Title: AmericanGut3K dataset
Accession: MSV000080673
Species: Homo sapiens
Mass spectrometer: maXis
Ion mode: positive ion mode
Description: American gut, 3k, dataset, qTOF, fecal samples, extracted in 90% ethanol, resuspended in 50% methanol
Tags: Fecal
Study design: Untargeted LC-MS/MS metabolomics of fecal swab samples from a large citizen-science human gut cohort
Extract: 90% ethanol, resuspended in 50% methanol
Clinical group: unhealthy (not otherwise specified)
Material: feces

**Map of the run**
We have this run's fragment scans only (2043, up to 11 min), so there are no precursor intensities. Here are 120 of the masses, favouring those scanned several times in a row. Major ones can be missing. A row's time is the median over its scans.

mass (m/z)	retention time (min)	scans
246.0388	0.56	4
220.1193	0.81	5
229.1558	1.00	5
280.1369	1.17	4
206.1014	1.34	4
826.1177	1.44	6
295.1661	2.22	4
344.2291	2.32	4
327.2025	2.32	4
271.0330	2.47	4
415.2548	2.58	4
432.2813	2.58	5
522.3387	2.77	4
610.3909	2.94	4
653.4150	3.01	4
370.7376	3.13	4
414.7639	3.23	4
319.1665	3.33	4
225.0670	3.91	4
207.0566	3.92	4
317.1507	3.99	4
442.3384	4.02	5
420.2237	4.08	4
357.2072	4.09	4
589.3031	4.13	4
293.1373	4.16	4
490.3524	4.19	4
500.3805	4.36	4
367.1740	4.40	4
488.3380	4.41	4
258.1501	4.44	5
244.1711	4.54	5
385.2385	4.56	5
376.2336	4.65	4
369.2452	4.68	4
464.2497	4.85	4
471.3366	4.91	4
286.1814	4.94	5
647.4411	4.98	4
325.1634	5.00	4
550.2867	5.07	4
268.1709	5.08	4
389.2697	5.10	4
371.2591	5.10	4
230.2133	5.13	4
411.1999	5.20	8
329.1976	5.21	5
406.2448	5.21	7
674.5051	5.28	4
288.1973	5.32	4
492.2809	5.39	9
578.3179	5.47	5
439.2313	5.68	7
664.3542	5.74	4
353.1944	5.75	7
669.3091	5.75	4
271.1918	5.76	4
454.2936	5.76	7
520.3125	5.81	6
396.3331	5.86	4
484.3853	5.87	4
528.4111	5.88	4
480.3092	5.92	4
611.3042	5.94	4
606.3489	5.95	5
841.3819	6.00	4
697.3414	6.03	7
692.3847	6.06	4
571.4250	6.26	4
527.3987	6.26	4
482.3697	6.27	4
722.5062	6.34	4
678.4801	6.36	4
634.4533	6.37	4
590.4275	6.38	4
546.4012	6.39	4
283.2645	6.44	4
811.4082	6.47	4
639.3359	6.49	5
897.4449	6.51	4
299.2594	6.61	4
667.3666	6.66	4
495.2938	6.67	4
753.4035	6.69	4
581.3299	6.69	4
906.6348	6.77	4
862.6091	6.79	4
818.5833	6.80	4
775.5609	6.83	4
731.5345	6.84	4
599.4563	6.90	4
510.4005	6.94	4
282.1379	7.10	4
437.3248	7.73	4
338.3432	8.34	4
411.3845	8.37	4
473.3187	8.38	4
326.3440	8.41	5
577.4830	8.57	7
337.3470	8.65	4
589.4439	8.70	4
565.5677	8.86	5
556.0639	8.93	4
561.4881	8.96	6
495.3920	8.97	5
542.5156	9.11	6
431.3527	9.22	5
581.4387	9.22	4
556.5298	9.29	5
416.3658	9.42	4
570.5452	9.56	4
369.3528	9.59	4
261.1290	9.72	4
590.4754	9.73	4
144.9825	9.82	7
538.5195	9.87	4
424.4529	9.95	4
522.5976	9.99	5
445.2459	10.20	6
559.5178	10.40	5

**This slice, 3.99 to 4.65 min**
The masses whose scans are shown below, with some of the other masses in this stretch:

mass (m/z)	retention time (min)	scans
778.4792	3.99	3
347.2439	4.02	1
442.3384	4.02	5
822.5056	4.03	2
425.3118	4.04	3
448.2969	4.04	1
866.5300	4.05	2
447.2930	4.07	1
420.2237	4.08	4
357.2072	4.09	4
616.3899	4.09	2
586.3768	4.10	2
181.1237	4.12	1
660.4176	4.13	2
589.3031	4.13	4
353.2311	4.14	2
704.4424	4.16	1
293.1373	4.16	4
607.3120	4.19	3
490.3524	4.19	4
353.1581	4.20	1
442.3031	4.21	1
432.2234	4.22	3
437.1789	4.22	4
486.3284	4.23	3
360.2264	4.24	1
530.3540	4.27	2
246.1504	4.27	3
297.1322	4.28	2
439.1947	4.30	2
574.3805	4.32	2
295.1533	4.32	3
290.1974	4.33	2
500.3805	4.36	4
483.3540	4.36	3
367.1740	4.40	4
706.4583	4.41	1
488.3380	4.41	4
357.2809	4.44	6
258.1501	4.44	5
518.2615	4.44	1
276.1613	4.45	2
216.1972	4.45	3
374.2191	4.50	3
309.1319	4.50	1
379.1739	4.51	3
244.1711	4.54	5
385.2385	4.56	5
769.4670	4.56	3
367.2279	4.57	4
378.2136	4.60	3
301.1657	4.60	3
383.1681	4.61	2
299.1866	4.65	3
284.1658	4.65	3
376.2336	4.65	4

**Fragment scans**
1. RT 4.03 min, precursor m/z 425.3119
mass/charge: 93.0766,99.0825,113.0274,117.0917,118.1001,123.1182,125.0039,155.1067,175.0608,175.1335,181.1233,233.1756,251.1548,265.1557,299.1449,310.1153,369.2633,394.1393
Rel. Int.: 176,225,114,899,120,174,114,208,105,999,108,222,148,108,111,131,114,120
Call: [M+H]+ of C21H44O8, probably PPG (7), CC(O)COC(C)COC(C)COC(C)COC(C)COC(C)COC(C)CO. Class: Organooxygen compounds.
Peak assignments: 233.1756: C12H25O4+; 181.1233: C11H17O2+; 175.1335: C9H19O3+; 175.0608: C7H11O5+; 155.1067: C9H15O2+; 123.1182: C9H15+; 117.0917: C6H13O2+
Candidates for C21H44O8 [M+H]+, with the chance of each: 83% PPG (7), CC(O)COC(C)COC(C)COC(C)COC(C)COC(C)COC(C)CO; 17% not listed

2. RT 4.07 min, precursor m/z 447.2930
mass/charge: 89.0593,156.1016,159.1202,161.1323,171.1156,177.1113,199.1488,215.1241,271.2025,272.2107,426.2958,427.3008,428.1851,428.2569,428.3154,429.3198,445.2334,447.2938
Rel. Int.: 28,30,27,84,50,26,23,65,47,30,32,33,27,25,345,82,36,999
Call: Appears at about the same time as scan 1, and together they fit one molecule, C21H44O8, as [M+H]+ there and [M+Na]+ here. So this ion is probably C21H44NaO8+.

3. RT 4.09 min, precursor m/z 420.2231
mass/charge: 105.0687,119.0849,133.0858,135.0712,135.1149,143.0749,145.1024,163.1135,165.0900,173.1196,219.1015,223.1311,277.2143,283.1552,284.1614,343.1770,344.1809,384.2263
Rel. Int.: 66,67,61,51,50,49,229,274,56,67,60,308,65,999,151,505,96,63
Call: Likely formula C19H30O9 ([M+NH4]+, ion C19H34NO9+).
Peak assignments: 343.1770: C17H27O7+ (C2H7NO2 lost); 283.1552: C15H23O5+; 219.1015: C13H15O3+; 173.1196: C9H17O3+; 163.1135: C11H15O+; 145.1024: C11H13+
Candidates for C19H30O9 [M+NH4]+, with the chance of each: 6% CCC(OC(C)=O)C(C)C1OC(OC(C)=O)(C(=O)OC)CC(OC(C)=O)C1C; 4% CCC(OC(C)=O)C(OC(C)=O)C1OC(C)(C(=O)OC)CC(OC(C)=O)C1C; 3% CCC(OC(C)=O)C(OC(C)=O)C1OC(OC(C)=O)(C(=O)OC)CC(C)C1C; 87% not listed

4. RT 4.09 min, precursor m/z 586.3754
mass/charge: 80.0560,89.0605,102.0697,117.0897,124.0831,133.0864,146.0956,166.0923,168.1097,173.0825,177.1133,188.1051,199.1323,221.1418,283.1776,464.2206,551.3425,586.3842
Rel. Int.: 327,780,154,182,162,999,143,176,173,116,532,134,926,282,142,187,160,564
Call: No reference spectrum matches. No confident formula. Neutral losses: H2O + NH3 to 551.3425. By mass alone: 89.0605 C4H9O2+. Commonly read as 89.0605 (polyethylene glycol unit), though other structures fit.

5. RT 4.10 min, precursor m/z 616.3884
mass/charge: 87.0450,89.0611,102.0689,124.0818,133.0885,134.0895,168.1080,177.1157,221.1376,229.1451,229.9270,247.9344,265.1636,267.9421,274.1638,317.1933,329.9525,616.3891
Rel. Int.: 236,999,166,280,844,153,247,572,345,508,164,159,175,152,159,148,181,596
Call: Tentative composition C28H58NO13+. This scan alone may not settle the call.

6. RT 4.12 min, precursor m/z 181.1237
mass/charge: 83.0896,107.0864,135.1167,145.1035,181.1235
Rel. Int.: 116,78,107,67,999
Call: Likely formula C11H16O2 ([M+H]+, ion C11H17O2+).
Peak assignments: 181.1235: C11H17O2+ precursor; 135.1167: C10H15+ (CH2O2 lost); 107.0864: C8H11+ (C3H6O2 lost)
Candidates for C11H16O2 [M+H]+, with the chance of each: 6% Dihydroactinidiolide, CC1(C)CCCC2(C)OC(=O)C=C12; 6% 2-oxatricyclo[7.2.1.04,10]dodecan-3-one, O=C1OC2CC3CCCCC1C3C2; 3% CC1CC2CCC3OC(=O)C(C1)C23 (in silico); 85% not listed

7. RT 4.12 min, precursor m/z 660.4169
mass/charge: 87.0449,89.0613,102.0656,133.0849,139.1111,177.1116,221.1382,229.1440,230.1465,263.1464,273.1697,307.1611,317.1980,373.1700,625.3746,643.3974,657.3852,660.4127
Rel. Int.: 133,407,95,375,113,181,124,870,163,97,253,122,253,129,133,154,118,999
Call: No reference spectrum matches. No confident formula. By mass alone: 102.0656 C3H8N3O+, 89.0613 C4H9O2+, 87.0449 C4H7O2+. Commonly read as 89.0613 (polyethylene glycol unit), though other structures fit.

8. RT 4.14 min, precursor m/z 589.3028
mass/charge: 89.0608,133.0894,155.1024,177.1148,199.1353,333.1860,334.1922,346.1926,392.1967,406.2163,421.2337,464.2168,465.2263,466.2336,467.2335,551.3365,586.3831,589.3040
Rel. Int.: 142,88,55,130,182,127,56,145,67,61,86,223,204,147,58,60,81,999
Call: Tentative composition C33H41N4O6+. Class: Tetrapyrroles and derivatives. This scan alone may not settle the call.
Peak assignments: 589.3040: C33H41N4O6+ precursor; 466.2336: C26H32N3O5+; 346.1926: C22H24N3O+; 333.1860: C23H25O2+; 199.1353: C11H19O3+

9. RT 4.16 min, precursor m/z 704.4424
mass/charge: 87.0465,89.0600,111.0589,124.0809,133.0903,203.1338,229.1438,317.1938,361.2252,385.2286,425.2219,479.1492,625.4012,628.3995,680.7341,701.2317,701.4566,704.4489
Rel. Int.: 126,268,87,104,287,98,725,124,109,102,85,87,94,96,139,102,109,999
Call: Composition C32H66NO15+; not identified further. This scan alone may not settle the call.

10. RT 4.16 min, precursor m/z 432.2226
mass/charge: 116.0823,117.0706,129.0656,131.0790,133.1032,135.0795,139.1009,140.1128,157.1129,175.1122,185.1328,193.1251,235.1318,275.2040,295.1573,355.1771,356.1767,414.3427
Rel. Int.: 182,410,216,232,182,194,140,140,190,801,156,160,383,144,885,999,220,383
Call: Tentative composition C20H34NO9+. This scan alone may not settle the call.
Peak assignments: 355.1771: C18H27O7+ (C2H7NO2 lost); 295.1573: C16H23O5+; 275.2040: C18H27O2+; 193.1251: C12H17O2+; 185.1328: C14H17+; 175.1122: C12H15O+; 117.0706: C9H9+

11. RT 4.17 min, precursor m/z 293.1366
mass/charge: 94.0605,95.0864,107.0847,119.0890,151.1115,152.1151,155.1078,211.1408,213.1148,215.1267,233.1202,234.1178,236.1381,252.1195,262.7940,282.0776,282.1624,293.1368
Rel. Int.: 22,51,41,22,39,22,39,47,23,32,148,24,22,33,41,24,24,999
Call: Tentative composition C14H22NaO5+.

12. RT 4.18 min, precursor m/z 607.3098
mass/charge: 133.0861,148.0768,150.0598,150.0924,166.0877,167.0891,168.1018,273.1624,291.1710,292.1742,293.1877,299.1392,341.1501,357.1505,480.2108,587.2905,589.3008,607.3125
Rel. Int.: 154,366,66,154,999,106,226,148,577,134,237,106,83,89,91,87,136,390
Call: Likely formula C33H42N4O7 ([M+H]+, ion C33H43N4O7+). This scan alone may not settle the call.
Peak assignments: 607.3125: C33H43N4O7+ precursor; 357.1505: C24H21O3+; 293.1877: C16H25N2O3+; 291.1710: C16H23N2O3+; 273.1624: C16H21N2O2+; 166.0877: C9H12NO2+; 150.0924: C9H12NO+; 148.0768: C9H10NO+

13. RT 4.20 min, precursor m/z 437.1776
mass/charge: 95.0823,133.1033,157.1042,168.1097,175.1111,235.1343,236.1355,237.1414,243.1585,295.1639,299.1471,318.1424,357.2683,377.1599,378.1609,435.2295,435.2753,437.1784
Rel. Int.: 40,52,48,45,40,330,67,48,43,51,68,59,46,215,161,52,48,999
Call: Likely formula C20H30O9 ([M+Na]+, ion C20H30NaO9+). This scan alone may not settle the call.
Peak assignments: 437.1784: C20H30NaO9+ precursor; 377.1599: C18H26NaO7+ (C2H4O2 lost); 299.1471: C13H24NaO6+; 243.1585: C11H24NaO4+; 235.1343: C14H19O3+; 175.1111: C10H16NaO+
Candidates for C20H30O9 [M+Na]+, with the chance of each: 6% C=C(CCOC(C)=O)CC1CC(OC(C)=O)C(OC(C)=O)C(CCOC(C)=O)O1; 4% C=CC(CC(COC(C)=O)OC(C)=O)OC(C=C)CC(COC(C)=O)OC(C)=O; 90% not listed

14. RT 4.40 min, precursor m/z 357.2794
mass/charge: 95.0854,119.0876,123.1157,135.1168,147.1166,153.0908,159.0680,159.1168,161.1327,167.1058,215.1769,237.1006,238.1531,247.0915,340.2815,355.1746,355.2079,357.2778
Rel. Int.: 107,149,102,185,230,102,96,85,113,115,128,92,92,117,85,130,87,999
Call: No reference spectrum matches. No confident formula. By mass alone: 119.0876 C9H11+.

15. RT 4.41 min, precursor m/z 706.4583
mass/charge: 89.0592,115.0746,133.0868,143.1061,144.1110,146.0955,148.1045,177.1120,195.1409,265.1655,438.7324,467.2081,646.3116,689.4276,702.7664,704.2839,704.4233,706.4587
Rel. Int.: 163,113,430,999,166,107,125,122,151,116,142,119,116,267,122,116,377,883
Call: Tentative composition C32H68NO15+. This scan alone may not settle the call.

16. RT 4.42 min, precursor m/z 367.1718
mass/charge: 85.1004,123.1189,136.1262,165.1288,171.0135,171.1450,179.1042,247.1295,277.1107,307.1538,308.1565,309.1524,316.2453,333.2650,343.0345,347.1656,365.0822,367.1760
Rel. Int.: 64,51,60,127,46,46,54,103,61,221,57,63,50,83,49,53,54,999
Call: Tentative composition C17H28NaO7+. This scan alone may not settle the call.

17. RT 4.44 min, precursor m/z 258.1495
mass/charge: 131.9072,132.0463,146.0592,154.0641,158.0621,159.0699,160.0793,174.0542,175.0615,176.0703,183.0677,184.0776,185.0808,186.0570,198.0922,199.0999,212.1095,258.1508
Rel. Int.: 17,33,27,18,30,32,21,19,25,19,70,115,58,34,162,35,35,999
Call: Likely formula C16H19NO2 ([M+H]+, ion C16H20NO2+). Class: Quinolines and derivatives.
Peak assignments: 258.1508: C16H20NO2+ precursor; 212.1095: C14H14NO+ (C2H6O lost); 198.0922: C13H12NO+ (C3H8O lost); 186.0570: C11H8NO2+ (C5H12 lost); 184.0776: C12H10NO+ (C4H10O lost); 176.0703: C10H10NO2+ (C6H10 lost); 158.0621: C10H8NO+; 132.0463: C8H6NO+
Candidates for C16H19NO2 [M+H]+, with the chance of each: 16% CCCCCC=Cc1cc(=O)c2ccccc2n1O (in silico); 6% 3-[(E)-hept-2-enyl]-1-hydroxyquinolin-4-one, CCCCC=CCc1cn(O)c2ccccc2c1=O; 78% not listed

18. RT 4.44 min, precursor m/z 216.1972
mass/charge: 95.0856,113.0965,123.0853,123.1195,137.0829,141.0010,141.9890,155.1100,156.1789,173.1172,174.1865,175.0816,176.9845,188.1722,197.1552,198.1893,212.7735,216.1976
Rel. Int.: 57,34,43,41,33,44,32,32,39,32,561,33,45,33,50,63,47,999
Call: Tentative composition C12H26NO2+.
Peak assignments: 216.1976: C12H26NO2+ precursor; 174.1865: C10H24NO+ (C2H2O lost); 113.0965: C7H13O+; 95.0856: C7H11+
Candidates for C12H25NO2 [M+H]+, with the chance of each: 7% 4-(hexylamino)butyl acetate, CCCCCCNCCCCOC(C)=O; 6% 8-(dimethylamino)octyl acetate, CC(=O)OCCCCCCCCN(C)C; 87% not listed

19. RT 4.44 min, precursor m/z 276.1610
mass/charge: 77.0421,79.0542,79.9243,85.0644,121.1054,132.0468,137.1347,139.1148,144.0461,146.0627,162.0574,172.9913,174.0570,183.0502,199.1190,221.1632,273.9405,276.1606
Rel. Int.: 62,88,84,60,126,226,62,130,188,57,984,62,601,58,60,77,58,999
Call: Tentative composition C16H22NO3+. This scan alone may not settle the call.

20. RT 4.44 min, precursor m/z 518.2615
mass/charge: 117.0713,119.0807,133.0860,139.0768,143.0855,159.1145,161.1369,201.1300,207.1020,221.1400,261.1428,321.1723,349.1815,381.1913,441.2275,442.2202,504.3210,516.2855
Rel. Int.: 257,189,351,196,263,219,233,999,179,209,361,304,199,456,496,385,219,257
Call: Tentative composition C24H40NO11+. This ion alone may not settle the call.
Peak assignments: 381.1913: C20H29O7+; 321.1723: C18H25O5+; 221.1400: C10H21O5+; 207.1020: C12H15O3+; 201.1300: C14H17O+; 143.0855: C11H11+; 139.0768: C8H11O2+; 117.0713: C9H9+

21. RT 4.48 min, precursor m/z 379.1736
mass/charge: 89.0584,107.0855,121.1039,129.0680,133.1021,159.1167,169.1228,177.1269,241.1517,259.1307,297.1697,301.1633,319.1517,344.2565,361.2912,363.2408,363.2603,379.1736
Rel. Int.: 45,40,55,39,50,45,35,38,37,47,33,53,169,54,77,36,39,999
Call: Tentative composition C18H28NaO7+.

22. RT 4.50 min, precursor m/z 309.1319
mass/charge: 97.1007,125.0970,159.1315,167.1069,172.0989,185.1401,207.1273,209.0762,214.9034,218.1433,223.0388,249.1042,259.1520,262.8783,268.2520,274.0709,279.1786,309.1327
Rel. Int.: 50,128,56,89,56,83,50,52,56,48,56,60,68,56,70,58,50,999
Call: Tentative composition C14H22NaO6+. This scan alone may not settle the call.

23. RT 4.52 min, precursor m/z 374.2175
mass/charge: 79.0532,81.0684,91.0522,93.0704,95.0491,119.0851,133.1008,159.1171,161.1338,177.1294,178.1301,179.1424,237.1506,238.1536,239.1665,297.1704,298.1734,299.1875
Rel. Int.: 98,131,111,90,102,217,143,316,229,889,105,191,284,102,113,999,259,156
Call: Tentative composition C18H32NO7+. This scan alone may not settle the call.
Peak assignments: 299.1875: C16H27O5+ (C2H5NO2 lost); 297.1704: C16H25O5+ (C2H7NO2 lost); 239.1665: C14H23O3+; 237.1506: C14H21O3+; 177.1294: C12H17O+; 161.1338: C12H17+; 159.1171: C12H15+; 119.0851: C9H11+; 95.0491: C6H7O+; 93.0704: C7H9+
Candidates for C18H28O7 [M+NH4]+, with the chance of each: 14% CC12CC=CC3C1CC(O)C2(C)C3OC1OC(CO)C(O)C(O)C1O; 86% not listed

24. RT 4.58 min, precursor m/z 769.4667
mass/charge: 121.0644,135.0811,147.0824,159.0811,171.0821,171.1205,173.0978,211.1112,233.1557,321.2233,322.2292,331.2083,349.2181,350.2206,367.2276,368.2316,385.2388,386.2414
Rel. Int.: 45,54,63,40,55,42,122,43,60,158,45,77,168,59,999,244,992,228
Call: Tentative composition C48H65O8+.
Peak assignments: 385.2388: C24H33O4+; 367.2276: C24H31O3+; 349.2181: C24H29O2+; 331.2083: C24H27O+; 321.2233: C23H29O+; 233.1557: C15H21O2+; 173.0978: C12H13O+; 171.0821: C12H11O+; 159.0811: C11H11O+; 147.0824: C10H11O+; 135.0811: C9H11O+; 121.0644: C8H9O+

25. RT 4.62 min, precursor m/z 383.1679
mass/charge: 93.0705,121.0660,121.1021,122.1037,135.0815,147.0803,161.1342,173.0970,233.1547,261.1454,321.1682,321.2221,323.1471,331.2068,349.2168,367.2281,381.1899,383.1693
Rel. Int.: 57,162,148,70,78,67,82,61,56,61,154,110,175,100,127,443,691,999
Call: Likely formula C17H28O8 ([M+Na]+, ion C17H28NaO8+).

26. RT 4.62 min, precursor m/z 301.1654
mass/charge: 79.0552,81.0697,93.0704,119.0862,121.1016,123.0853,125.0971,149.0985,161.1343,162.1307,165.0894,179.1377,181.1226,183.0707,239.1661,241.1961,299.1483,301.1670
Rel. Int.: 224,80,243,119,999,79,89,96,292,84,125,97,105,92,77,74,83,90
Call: Tentative composition C15H25O6+.
Peak assignments: 301.1670: C15H25O6+ precursor; 239.1661: C14H23O3+ (CH2O3 lost); 181.1226: C11H17O2+; 161.1343: C12H17+; 125.0971: C8H13O+; 121.1016: C9H13+; 119.0862: C9H11+; 93.0704: C7H9+; 81.0697: C6H9+; 79.0552: C6H7+

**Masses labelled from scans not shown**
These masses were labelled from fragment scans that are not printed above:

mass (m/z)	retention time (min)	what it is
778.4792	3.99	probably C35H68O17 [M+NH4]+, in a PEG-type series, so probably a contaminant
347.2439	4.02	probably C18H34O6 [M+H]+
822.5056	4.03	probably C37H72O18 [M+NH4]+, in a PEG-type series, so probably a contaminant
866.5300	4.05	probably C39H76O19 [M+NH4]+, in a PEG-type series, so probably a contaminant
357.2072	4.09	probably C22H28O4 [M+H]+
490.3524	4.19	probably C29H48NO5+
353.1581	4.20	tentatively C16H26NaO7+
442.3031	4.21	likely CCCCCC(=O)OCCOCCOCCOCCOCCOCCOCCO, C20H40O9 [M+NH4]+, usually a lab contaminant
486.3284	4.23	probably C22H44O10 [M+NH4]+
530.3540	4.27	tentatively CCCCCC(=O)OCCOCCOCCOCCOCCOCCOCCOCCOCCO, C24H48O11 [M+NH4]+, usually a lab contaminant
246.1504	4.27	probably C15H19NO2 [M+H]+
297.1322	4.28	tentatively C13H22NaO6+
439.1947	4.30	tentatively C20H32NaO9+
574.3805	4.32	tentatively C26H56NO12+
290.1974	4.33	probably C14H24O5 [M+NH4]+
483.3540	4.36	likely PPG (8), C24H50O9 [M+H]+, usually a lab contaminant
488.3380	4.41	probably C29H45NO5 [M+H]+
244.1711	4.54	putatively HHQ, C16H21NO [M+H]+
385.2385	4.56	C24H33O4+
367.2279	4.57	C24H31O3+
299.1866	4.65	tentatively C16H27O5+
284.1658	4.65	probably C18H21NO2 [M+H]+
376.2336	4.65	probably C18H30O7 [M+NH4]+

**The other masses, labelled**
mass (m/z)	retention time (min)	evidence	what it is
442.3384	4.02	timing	probably [M+NH4]+ of the molecule that gives 425.3118 (likely PPG (7)), usually a lab contaminant
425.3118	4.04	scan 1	likely PPG (7), C21H44O8 [M+H]+, usually a lab contaminant
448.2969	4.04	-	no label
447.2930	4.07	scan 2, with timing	probably [M+Na]+ of the molecule that gives 425.3118 (likely PPG (7)), usually a lab contaminant
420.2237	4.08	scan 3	probably C19H30O9 [M+NH4]+
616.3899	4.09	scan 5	tentatively C28H58NO13+
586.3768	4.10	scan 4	no label
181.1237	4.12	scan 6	probably C11H16O2 [M+H]+
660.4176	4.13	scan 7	no label
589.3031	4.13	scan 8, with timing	probably [M+H-H2O]+ of the molecule that gives 607.3120 (C33H42N4O7)
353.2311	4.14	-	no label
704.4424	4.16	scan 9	probably C32H66NO15+
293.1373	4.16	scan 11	tentatively C14H22NaO5+
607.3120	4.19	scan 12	probably C33H42N4O7 [M+H]+
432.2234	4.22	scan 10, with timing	probably [M+NH4]+ of the molecule that gives 437.1789 (C20H30O9)
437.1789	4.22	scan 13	probably C20H30O9 [M+Na]+
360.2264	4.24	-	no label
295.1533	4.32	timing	probably [M+Na]+ of the molecule that gives 290.1974 (C14H24O5)
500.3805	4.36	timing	probably [M+NH4]+ of the molecule that gives 483.3540 (likely PPG (8)), usually a lab contaminant
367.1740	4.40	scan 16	tentatively C17H28NaO7+
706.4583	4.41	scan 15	tentatively C32H68NO15+
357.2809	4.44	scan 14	no label
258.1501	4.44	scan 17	probably C16H19NO2 [M+H]+
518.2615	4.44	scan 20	tentatively C24H40NO11+
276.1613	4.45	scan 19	tentatively C16H22NO3+
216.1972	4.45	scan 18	tentatively C12H26NO2+
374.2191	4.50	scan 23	tentatively C18H32NO7+
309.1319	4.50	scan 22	tentatively C14H22NaO6+
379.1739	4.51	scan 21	tentatively C18H28NaO7+
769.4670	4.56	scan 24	tentatively C48H65O8+
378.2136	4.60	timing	probably [M+NH4]+ of the molecule that gives 383.1681 (C17H28O8)
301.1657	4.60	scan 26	tentatively C15H25O6+
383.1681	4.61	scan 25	probably C17H28O8 [M+Na]+

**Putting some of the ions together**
- At 4.04 min, 3 masses probably come from one molecule, likely PPG (7) (C21H44O8), usually a lab contaminant: 425.3118 [M+H]+, 447.2930 [M+Na]+ and 442.3384 [M+NH4]+.
- At 4.19 min, 2 masses probably come from one molecule, C33H42N4O7: 607.3120 [M+H]+ and 589.3031 [M+H-H2O]+.
- At 4.22 min, 2 masses probably come from one molecule, C20H30O9: 437.1789 [M+Na]+ and 432.2234 [M+NH4]+.
- At 4.33 min, 2 masses probably come from one molecule, C14H24O5: 290.1974 [M+NH4]+ and 295.1533 [M+Na]+.
- At 4.36 min, 2 masses probably come from one molecule, likely PPG (8) (C24H50O9), usually a lab contaminant: 483.3540 [M+H]+ and 500.3805 [M+NH4]+.
- At 4.61 min, 2 masses probably come from one molecule, C17H28O8: 383.1681 [M+Na]+ and 378.2136 [M+NH4]+.